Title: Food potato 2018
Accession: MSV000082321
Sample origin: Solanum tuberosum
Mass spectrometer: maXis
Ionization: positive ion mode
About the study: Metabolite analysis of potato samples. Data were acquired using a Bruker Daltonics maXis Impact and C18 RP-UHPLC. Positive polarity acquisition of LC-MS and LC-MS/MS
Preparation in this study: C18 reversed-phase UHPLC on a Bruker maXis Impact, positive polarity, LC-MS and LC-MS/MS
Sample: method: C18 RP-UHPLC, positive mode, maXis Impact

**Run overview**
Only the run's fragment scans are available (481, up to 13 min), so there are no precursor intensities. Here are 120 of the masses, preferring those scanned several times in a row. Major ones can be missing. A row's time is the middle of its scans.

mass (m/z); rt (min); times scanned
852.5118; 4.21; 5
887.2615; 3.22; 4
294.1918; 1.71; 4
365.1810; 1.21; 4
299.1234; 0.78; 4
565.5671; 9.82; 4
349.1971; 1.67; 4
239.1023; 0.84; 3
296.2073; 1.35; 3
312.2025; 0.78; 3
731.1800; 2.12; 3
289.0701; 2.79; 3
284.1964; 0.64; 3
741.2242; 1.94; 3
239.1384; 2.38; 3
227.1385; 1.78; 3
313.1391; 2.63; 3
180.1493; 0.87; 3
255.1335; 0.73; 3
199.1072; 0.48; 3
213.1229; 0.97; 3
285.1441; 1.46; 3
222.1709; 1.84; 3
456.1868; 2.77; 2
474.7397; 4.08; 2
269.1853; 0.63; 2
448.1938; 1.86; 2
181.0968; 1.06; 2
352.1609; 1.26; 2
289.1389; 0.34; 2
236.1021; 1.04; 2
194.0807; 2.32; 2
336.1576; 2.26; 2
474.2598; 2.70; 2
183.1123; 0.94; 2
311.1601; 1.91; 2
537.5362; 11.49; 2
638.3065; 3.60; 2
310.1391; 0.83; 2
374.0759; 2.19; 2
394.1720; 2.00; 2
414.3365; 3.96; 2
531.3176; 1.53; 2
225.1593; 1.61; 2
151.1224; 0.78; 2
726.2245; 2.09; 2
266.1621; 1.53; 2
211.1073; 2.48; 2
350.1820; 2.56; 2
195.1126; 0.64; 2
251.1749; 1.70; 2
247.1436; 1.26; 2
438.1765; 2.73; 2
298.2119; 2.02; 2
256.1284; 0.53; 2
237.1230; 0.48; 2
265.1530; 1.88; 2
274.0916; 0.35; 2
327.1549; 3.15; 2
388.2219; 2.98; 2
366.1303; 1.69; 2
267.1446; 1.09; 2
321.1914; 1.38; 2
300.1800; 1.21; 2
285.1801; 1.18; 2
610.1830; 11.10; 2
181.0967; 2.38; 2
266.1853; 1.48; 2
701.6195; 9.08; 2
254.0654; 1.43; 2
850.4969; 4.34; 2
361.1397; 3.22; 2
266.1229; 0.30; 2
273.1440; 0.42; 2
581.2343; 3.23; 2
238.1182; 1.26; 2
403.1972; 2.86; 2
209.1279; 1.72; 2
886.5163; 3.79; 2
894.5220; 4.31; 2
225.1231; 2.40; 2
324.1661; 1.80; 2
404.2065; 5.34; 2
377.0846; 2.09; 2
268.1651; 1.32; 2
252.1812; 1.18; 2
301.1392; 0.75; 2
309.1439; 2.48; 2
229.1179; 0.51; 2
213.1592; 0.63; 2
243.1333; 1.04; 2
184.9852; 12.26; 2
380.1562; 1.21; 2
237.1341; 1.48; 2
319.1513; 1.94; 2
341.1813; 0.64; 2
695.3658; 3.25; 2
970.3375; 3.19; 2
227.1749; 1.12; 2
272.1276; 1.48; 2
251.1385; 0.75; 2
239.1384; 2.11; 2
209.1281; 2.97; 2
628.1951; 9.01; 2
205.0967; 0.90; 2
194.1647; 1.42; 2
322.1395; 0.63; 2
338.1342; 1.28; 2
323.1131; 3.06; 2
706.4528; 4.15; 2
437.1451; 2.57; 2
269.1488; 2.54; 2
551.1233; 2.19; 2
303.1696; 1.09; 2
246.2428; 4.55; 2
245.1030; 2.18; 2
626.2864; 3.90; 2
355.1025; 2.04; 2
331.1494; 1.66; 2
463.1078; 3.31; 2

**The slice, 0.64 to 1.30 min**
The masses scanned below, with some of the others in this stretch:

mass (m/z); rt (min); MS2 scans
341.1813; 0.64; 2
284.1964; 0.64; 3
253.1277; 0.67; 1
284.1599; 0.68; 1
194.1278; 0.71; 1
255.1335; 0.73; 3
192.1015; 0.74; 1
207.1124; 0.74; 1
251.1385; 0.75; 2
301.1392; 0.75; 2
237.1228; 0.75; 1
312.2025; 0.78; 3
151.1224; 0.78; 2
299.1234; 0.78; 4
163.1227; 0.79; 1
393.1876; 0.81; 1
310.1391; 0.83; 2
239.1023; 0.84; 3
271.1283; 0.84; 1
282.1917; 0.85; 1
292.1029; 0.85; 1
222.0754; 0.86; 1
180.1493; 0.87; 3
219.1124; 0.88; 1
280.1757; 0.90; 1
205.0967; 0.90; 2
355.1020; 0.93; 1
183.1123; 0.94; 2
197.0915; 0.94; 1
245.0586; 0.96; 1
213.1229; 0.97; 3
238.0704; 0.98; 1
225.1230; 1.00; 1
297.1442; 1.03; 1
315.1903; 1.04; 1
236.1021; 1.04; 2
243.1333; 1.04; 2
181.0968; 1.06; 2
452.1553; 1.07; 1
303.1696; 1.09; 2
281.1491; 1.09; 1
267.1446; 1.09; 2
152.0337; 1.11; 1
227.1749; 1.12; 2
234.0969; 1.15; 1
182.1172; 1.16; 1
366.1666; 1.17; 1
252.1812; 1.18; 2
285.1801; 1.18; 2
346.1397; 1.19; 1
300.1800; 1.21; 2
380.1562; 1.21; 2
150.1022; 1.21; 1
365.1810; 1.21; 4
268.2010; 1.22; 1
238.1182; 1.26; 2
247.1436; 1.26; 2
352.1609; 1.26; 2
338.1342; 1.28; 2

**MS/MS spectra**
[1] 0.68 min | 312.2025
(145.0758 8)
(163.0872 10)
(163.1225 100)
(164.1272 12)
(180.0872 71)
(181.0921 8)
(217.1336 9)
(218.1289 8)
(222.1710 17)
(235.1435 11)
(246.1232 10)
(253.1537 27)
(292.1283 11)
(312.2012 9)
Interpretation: Candidate ion formulas, none certain: C14H26N5O3+, score 0.89. Top candidate: [M+H]+ of C14H25N5O3. Under C14H26N5O3+: peaks explained: 253.1537 C13H21N2O3+, 235.1435 C13H19N2O2+, 222.1710 C11H20N5+, 218.1289 C12H16N3O+, 217.1336 C13H17N2O+, 180.0872 C7H10N5O+, 163.1225 C10H15N2+, 163.0872 C9H11N2O+, 145.0758 C9H9N2+.

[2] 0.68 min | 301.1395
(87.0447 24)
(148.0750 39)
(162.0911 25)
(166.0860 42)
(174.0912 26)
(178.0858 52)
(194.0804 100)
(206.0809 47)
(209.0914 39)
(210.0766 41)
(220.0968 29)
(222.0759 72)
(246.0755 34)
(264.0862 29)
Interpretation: Ion formula C13H21N2O6+; adduct and structure open. This scan alone may not settle the call.
Peak formulas, by exact mass: m/z 222.0759 C11H12NO4+; m/z 220.0968 C12H14NO3+; m/z 210.0766 C10H12NO4+ (loss of C3H9NO2); m/z 209.0914 C10H13N2O3+ (loss of C3H8O3); m/z 206.0809 C11H12NO3+; m/z 194.0804 C10H12NO3+; m/z 178.0858 C10H12NO2+; m/z 174.0912 C11H12NO+; m/z 166.0860 C9H12NO2+; m/z 162.0911 C10H12NO+; m/z 148.0750 C9H10NO+; m/z 87.0447 C4H7O2+

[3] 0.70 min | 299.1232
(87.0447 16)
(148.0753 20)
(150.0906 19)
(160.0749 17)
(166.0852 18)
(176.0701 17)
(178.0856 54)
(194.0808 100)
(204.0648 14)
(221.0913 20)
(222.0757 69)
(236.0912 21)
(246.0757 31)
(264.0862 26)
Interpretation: Tentative composition C13H19N2O6+.
Peak formulas, by exact mass: m/z 264.0862 C13H14NO5+ (loss of H2O + NH3); m/z 246.0757 C13H12NO4+ (loss of 2 H2O + NH3); m/z 236.0912 C12H14NO4+ (loss of CH5NO2); m/z 222.0757 C11H12NO4+ (loss of C2H7NO2); m/z 221.0913 C11H13N2O3+ (loss of C2H6O3); m/z 204.0648 C11H10NO3+; m/z 194.0808 C10H12NO3+; m/z 178.0856 C10H12NO2+; m/z 176.0701 C10H10NO2+; m/z 166.0852 C9H12NO2+; m/z 160.0749 C10H10NO+; m/z 150.0906 C9H12NO+; m/z 148.0753 C9H10NO+; m/z 87.0447 C4H7O2+

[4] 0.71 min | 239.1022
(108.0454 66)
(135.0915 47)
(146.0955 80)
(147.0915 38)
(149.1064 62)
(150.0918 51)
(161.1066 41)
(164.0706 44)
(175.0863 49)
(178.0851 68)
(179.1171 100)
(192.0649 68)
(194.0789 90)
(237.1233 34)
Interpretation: C11H15N2O4+; most likely C11H14N2O4 as [M+H]+. No structure assigned. This scan alone may not settle the call.
Peak formulas, by exact mass: m/z 192.0649 C10H10NO3+ (loss of CH5NO); m/z 178.0851 C10H12NO2+ (loss of CH3NO2); m/z 175.0863 C10H11N2O+ (loss of CH2O2 + H2O); m/z 164.0706 C9H10NO2+ (loss of C2H5NO2); m/z 161.1066 C10H13N2+ (loss of CH2O4); m/z 150.0918 C9H12NO+ (loss of C2H3NO3); m/z 149.1064 C9H13N2+ (loss of C2H2O4); m/z 146.0955 C10H12N+ (loss of CH3NO4)

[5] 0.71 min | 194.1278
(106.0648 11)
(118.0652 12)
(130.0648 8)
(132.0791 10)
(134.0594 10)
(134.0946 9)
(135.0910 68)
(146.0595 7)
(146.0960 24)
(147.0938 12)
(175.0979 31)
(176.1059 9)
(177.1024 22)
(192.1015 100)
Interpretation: Tentative composition C10H16N3O+.

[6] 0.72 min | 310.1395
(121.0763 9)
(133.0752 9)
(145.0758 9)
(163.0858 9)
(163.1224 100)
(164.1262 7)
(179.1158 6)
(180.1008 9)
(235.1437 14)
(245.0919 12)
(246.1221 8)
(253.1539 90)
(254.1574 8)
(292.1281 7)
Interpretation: Low-mass fragments fit 163.1224 C10H15N2+, 133.0752 C8H9N2+.

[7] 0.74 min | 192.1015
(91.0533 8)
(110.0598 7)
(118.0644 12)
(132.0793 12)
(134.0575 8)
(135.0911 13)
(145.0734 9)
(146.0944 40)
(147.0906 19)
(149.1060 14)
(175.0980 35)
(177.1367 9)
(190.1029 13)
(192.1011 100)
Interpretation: Ion formula C11H14NO2+; adduct and structure open. This scan alone may not settle the call.

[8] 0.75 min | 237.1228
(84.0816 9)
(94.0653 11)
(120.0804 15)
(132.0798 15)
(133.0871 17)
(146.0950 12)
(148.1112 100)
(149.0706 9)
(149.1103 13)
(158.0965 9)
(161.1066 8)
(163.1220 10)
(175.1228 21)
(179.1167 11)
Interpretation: C12H17N2O3+; most likely C12H16N2O3 as [M+H]+. No structure assigned.
Peak formulas, by exact mass: m/z 179.1167 C10H15N2O+ (loss of C2H2O2); m/z 175.1228 C11H15N2+ (loss of CH2O3); m/z 163.1220 C10H15N2+ (loss of C2H2O3); m/z 161.1066 C10H13N2+ (loss of C2H4O3); m/z 158.0965 C11H12N+ (loss of CH5NO3); m/z 149.0706 C8H9N2O+ (loss of C4H8O2); m/z 148.1112 C10H14N+ (loss of C2H3NO3); m/z 146.0950 C10H12N+ (loss of C2H5NO3); m/z 132.0798 C9H10N+; m/z 120.0804 C8H10N+; m/z 94.0653 C6H8N+; m/z 84.0816 C5H10N+

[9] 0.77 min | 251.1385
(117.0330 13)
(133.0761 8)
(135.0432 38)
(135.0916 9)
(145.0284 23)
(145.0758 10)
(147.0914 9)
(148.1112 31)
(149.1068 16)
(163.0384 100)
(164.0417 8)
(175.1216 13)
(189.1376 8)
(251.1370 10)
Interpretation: [M+H]+ of C13H18N2O3; probably Caffeoyl putrescin, NCCCCNC(=O)C=Cc1ccc(O)c(O)c1 or a near isomer. Likely class: Cinnamic acids and derivatives.
Peak formulas, by exact mass: m/z 251.1370 precursor; m/z 189.1376 C12H17N2+ (loss of CH2O3); m/z 175.1216 C11H15N2+ (loss of C2H4O3); m/z 163.0384 C9H7O3+ (loss of C4H12N2); m/z 149.1068 C9H13N2+; m/z 148.1112 C10H14N+; m/z 145.0758 C9H9N2+; m/z 135.0432 C8H7O2+; m/z 133.0761 C8H9N2+; m/z 117.0330 C8H5O+
Ranked candidates for C13H18N2O3 [M+H]+: 33% Caffeoyl putrescin, NCCCCNC(=O)C=Cc1ccc(O)c(O)c1; 67% not listed

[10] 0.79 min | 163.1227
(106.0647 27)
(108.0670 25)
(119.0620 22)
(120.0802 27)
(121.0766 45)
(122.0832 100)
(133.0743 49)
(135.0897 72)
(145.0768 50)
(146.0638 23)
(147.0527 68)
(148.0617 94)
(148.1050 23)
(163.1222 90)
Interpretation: C10H15N2+; most likely C10H14N2 as [M+H]+. No structure assigned.

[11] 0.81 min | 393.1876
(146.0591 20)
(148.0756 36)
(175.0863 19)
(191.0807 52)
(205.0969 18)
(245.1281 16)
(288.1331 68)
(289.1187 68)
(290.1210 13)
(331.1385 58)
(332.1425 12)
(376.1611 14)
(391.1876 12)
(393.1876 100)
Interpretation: Neutral losses: NH3 to 376.1611.

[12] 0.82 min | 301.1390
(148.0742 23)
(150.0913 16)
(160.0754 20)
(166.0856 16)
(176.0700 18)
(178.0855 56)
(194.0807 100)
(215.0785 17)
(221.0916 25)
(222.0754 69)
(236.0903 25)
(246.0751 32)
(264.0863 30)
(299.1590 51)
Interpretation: Reads as calcium adduct ion (CaC10H26N2O4Na+).

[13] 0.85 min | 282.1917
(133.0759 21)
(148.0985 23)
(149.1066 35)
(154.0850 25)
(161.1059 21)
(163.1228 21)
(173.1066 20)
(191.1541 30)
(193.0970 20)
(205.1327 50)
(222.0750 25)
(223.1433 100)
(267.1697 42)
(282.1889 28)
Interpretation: Candidate ion formulas, none certain: C13H24N5O2+, score 0.15. Low-mass fragments fit 173.1066 C11H13N2+, 149.1066 C9H13N2+.

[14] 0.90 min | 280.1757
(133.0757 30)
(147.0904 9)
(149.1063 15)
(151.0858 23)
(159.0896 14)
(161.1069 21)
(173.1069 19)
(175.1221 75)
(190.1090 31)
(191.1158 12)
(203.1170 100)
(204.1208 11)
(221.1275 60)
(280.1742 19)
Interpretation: Low-mass fragments fit 161.1069 C10H13N2+, 149.1063 C9H13N2+, 133.0757 C8H9N2+.

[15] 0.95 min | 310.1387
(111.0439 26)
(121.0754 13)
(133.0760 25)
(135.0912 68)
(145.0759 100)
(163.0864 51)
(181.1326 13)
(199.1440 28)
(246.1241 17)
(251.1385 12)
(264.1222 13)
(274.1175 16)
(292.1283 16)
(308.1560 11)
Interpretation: Candidate ion formulas, none certain: C14H20N3O5+, score 0.80. Top candidate: [M+H]+ of C14H19N3O5. Under C14H20N3O5+: fragments: 292.1283 C14H18N3O4+, 274.1175 C14H16N3O3+, 251.1385 C13H19N2O3+, 246.1241 C13H16N3O2+, 181.1326 C10H17N2O+, 163.0864 C9H11N2O+, 145.0759 C9H9N2+, 133.0760 C8H9N2+, 121.0754 C7H9N2+, 111.0439 C6H7O2+. Neutral losses: H2O to 292.1283, 2 H2O to 274.1175.

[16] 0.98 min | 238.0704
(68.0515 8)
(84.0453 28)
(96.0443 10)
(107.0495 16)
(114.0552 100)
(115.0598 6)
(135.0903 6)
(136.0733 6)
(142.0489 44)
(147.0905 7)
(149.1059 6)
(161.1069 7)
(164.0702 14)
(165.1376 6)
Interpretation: Tentatively O=C(CN1C(=O)CCC1C(=O)O)c1ccco1 or a related isomer (C11H11NO5, [M+H]+). This scan alone may not settle the call.
Peak formulas, by exact mass: m/z 164.0702 C9H10NO2+ (loss of C2H2O3); m/z 142.0489 C6H8NO3+ (loss of C5H4O2); m/z 114.0552 C5H8NO2+; m/z 107.0495 C7H7O+; m/z 96.0443 C5H6NO+
Ranked candidates for C11H11NO5 [M+H]+: 36% O=C(CN1C(=O)CCC1C(=O)O)c1ccco1; 64% not listed

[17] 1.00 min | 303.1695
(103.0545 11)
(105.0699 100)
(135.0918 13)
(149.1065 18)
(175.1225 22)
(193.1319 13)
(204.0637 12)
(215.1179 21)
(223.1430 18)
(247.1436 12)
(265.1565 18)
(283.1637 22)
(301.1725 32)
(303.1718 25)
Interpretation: Neutral losses: HF to 283.1637. Low-mass fragments fit 149.1065 C9H13N2+, 105.0699 C8H9+, 103.0545 C8H7+.

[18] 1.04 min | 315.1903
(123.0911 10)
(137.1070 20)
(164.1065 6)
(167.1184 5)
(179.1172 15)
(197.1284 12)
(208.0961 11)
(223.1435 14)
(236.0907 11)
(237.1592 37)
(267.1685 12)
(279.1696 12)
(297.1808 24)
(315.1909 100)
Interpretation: C15H27N2O5+; most likely C15H26N2O5 as [M+H]+. No structure assigned.
Peak formulas, by exact mass: m/z 315.1909 precursor; m/z 297.1808 C15H25N2O4+ (loss of H2O); m/z 279.1696 C15H23N2O3+ (loss of 2 H2O); m/z 267.1685 C14H23N2O3+ (loss of CH4O2); m/z 237.1592 C13H21N2O2+ (loss of C2H6O3); m/z 223.1435 C12H19N2O2+ (loss of C3H8O3); m/z 197.1284 C10H17N2O2+; m/z 179.1172 C10H15N2O+; m/z 167.1184 C9H15N2O+; m/z 164.1065 C10H14NO+; m/z 137.1070 C8H13N2+; m/z 123.0911 C7H11N2+

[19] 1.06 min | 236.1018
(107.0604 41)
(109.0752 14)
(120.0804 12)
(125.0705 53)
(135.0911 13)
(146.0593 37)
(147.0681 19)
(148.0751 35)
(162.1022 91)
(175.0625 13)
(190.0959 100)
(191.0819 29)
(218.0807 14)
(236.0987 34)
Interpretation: Tentative composition C11H14N3O3+.
Peak formulas, by exact mass: m/z 191.0819 C10H11N2O2+ (loss of CH3NO); m/z 190.0959 C10H12N3O+ (loss of CH2O2); m/z 175.0625 C10H9NO2+•; m/z 162.1022 C9H12N3+ (loss of C2H2O3); m/z 148.0751 C9H10NO+ (loss of C2H4N2O2); m/z 147.0681 C9H9NO+•; m/z 146.0593 C9H8NO+ (loss of C2H6N2O2); m/z 125.0705 C6H9N2O+; m/z 120.0804 C8H10N+; m/z 109.0752 C6H9N2+; m/z 107.0604 C6H7N2+

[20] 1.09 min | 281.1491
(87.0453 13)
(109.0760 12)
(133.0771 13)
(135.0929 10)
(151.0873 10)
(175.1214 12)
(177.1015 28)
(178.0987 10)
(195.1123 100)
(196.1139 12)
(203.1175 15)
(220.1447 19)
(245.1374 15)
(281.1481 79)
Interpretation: Tentative composition C14H21N2O4+.
Peak formulas, by exact mass: m/z 281.1481 precursor; m/z 203.1175 C12H15N2O+ (loss of C2H6O3); m/z 195.1123 C10H15N2O2+ (loss of C4H6O2); m/z 178.0987 C11H14O2+•; m/z 177.1015 C10H13N2O+; m/z 175.1214 C11H15N2+; m/z 151.0873 C8H11N2O+; m/z 109.0760 C6H9N2+

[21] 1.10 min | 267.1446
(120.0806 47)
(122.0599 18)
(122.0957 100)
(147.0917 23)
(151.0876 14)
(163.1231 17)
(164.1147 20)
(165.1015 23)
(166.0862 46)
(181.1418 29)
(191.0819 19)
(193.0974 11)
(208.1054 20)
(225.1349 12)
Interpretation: C12H19N4O3+; most likely C12H18N4O3 as [M+H]+. No structure assigned.
Peak formulas, by exact mass: m/z 225.1349 C10H17N4O2+ (loss of C2H2O); m/z 193.0974 C10H13N2O2+ (loss of C2H6N2O); m/z 191.0819 C10H11N2O2+ (loss of C2H8N2O); m/z 166.0862 C9H12NO2+; m/z 165.1015 C9H13N2O+; m/z 163.1231 C10H15N2+; m/z 122.0957 C8H12N+; m/z 122.0599 C7H8NO+; m/z 120.0806 C8H10N+

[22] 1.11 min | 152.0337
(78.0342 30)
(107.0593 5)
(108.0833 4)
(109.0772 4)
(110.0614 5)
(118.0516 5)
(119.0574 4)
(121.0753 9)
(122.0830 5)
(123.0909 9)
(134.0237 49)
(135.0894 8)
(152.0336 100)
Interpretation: Tentative composition C7H6NO3+.
Peak formulas, by exact mass: m/z 152.0336 precursor; m/z 134.0237 C7H4NO2+ (loss of H2O); m/z 78.0342 C5H4N+ (loss of C2H2O3)
Ranked candidates for C7H5NO3 [M+H]+: 18% 2-oxoazepine-3-carboxylic acid, O=C(O)c1ccccnc1=O; 4% 2-Nitrosobenzoic acid, O=Nc1ccccc1C(=O)O; 78% not listed

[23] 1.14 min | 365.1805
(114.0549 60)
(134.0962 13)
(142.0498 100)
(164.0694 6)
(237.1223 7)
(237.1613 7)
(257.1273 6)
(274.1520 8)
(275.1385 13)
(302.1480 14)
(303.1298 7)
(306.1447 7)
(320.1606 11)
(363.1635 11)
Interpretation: C17H25N4O5+; most likely C17H24N4O5 as [M+H]+. No structure assigned.
Peak formulas, by exact mass: m/z 320.1606 C16H22N3O4+ (loss of CH3NO); m/z 306.1447 C15H20N3O4+ (loss of C2H5NO); m/z 302.1480 C16H20N3O3+ (loss of CH5NO2); m/z 275.1385 C15H19N2O3+ (loss of C2H6N2O2); m/z 257.1273 C15H17N2O2+; m/z 237.1223 C12H17N2O3+; m/z 164.0694 C9H10NO2+; m/z 142.0498 C6H8NO3+; m/z 134.0962 C9H12N+; m/z 114.0549 C5H8NO2+

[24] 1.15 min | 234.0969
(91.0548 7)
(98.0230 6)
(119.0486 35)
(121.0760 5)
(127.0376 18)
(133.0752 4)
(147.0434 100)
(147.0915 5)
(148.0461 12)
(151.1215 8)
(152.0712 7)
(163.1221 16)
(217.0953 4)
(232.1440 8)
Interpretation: Ion formula C9H16NO6+; adduct and structure open.

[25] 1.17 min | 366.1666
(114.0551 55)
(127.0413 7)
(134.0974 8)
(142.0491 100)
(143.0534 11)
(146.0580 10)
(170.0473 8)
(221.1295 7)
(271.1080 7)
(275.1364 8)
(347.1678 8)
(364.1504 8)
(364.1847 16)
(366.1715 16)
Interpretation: Low-mass fragments fit 142.0491 C6H8NO3+, 114.0551 C5H8NO2+.

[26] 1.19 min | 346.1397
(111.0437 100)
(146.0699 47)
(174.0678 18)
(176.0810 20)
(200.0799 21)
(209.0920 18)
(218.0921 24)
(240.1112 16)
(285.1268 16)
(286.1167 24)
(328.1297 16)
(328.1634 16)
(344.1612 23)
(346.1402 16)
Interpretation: C17H20N3O5+; most likely C17H19N3O5 as [M+H]+. No structure assigned.
Peak formulas, by exact mass: m/z 346.1402 precursor; m/z 328.1297 C17H18N3O4+ (loss of H2O); m/z 286.1167 C15H16N3O3+ (loss of C2H4O2); m/z 240.1112 C14H14N3O+; m/z 218.0921 C11H12N3O2+; m/z 209.0920 C10H13N2O3+; m/z 200.0799 C8H12N2O4+•; m/z 176.0810 C9H10N3O+; m/z 174.0678 C11H10O2+•; m/z 146.0699 C8H8N3+; m/z 111.0437 C6H7O2+

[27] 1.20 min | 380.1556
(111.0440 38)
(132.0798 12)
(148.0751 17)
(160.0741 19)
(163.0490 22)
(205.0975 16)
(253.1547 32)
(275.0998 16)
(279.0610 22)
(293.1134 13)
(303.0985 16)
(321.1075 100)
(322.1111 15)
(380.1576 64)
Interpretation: C16H22N5O6+; most likely C16H21N5O6 as [M+H]+. No structure assigned.
Peak formulas, by exact mass: m/z 380.1576 precursor; m/z 321.1075 C15H17N2O6+ (loss of CH5N3); m/z 303.0985 C15H15N2O5+ (loss of CH7N3O); m/z 293.1134 C14H17N2O5+ (loss of C2H5N3O); m/z 279.0610 C12H11N2O6+; m/z 253.1547 C13H21N2O3+; m/z 205.0975 C11H13N2O2+; m/z 163.0490 C8H7N2O2+; m/z 160.0741 C8H8N4+•; m/z 148.0751 C9H10NO+; m/z 132.0798 C9H10N+; m/z 111.0440 C6H7O2+

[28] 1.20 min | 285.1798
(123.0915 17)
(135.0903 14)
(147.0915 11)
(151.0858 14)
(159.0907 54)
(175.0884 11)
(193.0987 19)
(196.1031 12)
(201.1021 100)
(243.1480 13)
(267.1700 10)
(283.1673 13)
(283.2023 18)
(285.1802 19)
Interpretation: Candidate ion formulas, none certain: C14H25N2O4+, score 0.47. Neutral losses: H2O to 267.1700. Low-mass fragments fit 123.0915 C7H11N2+.

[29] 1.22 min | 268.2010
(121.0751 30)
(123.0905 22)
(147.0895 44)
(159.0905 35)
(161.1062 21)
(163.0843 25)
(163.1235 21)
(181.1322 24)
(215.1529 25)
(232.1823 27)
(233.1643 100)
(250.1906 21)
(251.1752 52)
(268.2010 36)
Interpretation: C14H26N3O2+; most likely C14H25N3O2 as [M+H]+. No structure assigned.
Peak formulas, by exact mass: m/z 268.2010 precursor; m/z 251.1752 C14H23N2O2+ (loss of NH3); m/z 250.1906 C14H24N3O+ (loss of H2O); m/z 233.1643 C14H21N2O+ (loss of H2O + NH3); m/z 215.1529 C14H19N2+ (loss of 2 H2O + NH3); m/z 181.1322 C10H17N2O+ (loss of C4H9NO); m/z 163.1235 C10H15N2+; m/z 123.0905 C7H11N2+; m/z 121.0751 C7H9N2+

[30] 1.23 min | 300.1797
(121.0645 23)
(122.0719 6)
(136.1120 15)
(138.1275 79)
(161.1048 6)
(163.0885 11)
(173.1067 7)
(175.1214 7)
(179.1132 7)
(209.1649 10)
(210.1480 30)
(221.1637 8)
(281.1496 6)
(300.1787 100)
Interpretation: Candidate ion formulas, none certain: C15H26NO5+, score 0.86. Top candidate: [M+H]+ of C15H25NO5. Under C15H26NO5+: peaks explained: 210.1480 C12H20NO2+, 138.1275 C9H16N+, 136.1120 C9H14N+, 121.0645 C8H9O+. Neutral losses: C6H10O5 to 138.1275.

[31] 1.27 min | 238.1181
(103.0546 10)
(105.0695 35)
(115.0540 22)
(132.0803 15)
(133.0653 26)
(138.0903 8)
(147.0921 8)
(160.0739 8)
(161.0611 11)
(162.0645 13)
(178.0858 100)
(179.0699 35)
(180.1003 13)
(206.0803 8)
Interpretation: Candidate ion formulas, none certain: C11H16N3O3+, score 0.41. Low-mass fragments fit 132.0803 C9H10N+, 115.0540 C9H7+, 105.0695 C8H9+, 103.0546 C8H7+.

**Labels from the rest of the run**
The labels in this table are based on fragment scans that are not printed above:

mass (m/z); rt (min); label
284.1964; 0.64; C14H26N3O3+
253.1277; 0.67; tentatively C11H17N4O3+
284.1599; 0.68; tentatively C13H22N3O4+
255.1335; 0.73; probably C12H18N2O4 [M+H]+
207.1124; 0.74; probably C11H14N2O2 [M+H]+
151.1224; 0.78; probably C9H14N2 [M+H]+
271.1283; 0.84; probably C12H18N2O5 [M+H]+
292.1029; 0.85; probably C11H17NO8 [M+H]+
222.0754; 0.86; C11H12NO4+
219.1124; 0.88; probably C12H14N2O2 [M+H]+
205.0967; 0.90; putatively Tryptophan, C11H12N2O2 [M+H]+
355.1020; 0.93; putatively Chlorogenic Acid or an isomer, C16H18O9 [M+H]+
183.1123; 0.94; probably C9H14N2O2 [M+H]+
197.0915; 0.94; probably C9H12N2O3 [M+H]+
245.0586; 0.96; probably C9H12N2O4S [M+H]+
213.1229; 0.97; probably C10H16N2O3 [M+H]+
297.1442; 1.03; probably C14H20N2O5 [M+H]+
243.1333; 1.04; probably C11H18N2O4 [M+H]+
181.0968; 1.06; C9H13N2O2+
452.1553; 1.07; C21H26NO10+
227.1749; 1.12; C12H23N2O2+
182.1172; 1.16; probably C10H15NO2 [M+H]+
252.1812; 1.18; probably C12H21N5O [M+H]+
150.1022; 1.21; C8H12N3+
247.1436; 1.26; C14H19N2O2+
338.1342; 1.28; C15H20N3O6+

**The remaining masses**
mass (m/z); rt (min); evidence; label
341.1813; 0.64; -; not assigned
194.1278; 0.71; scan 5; tentatively C10H16N3O+
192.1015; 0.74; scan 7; probably C11H14NO2+
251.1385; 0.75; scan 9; likely Caffeoyl putrescin or an isomer, C13H18N2O3 [M+H]+
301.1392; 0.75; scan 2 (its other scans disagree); probably C13H21N2O6+
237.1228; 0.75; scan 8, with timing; probably [M+H-H2O]+ of the molecule that gives 255.1335 (C12H18N2O4)
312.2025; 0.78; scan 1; not assigned
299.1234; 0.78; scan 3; tentatively C13H19N2O6+
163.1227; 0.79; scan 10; probably C10H14N2 [M+H]+
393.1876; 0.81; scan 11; not assigned
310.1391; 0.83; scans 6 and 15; not assigned
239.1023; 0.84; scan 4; probably C11H14N2O4 [M+H]+
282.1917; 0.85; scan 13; not assigned
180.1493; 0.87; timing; probably [M+NH4]+ of the molecule that gives 163.1227 (C10H14N2)
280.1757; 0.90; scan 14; not assigned
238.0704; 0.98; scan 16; tentatively O=C(CN1C(=O)CCC1C(=O)O)c1ccco1 or an isomer, C11H11NO5 [M+H]+
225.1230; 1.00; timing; probably [M+H-H2O]+ of the molecule that gives 243.1333 (C11H18N2O4)
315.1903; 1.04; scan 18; probably C15H26N2O5 [M+H]+
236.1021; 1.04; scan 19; tentatively C11H14N3O3+
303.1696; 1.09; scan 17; not assigned
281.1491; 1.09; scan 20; tentatively C14H21N2O4+
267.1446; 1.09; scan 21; probably C12H18N4O3 [M+H]+
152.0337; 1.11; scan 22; tentatively C7H6NO3+
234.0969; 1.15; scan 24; probably C9H16NO6+
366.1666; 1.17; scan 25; not assigned
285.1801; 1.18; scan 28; not assigned
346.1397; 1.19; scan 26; probably C17H19N3O5 [M+H]+
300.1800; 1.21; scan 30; not assigned
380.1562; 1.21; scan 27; probably C16H21N5O6 [M+H]+
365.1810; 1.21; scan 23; probably C17H24N4O5 [M+H]+
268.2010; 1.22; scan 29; probably C14H25N3O2 [M+H]+
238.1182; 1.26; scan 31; not assigned
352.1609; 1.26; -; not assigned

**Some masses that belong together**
- At 0.73 min, 2 masses probably come from one molecule, C12H18N2O4: 255.1335 [M+H]+ and 237.1228 [M+H-H2O]+.
- At 0.79 min, 2 masses probably come from one molecule, C10H14N2: 163.1227 [M+H]+ and 180.1493 [M+NH4]+.
- At 1.04 min, 2 masses probably come from one molecule, C11H18N2O4: 243.1333 [M+H]+ and 225.1230 [M+H-H2O]+.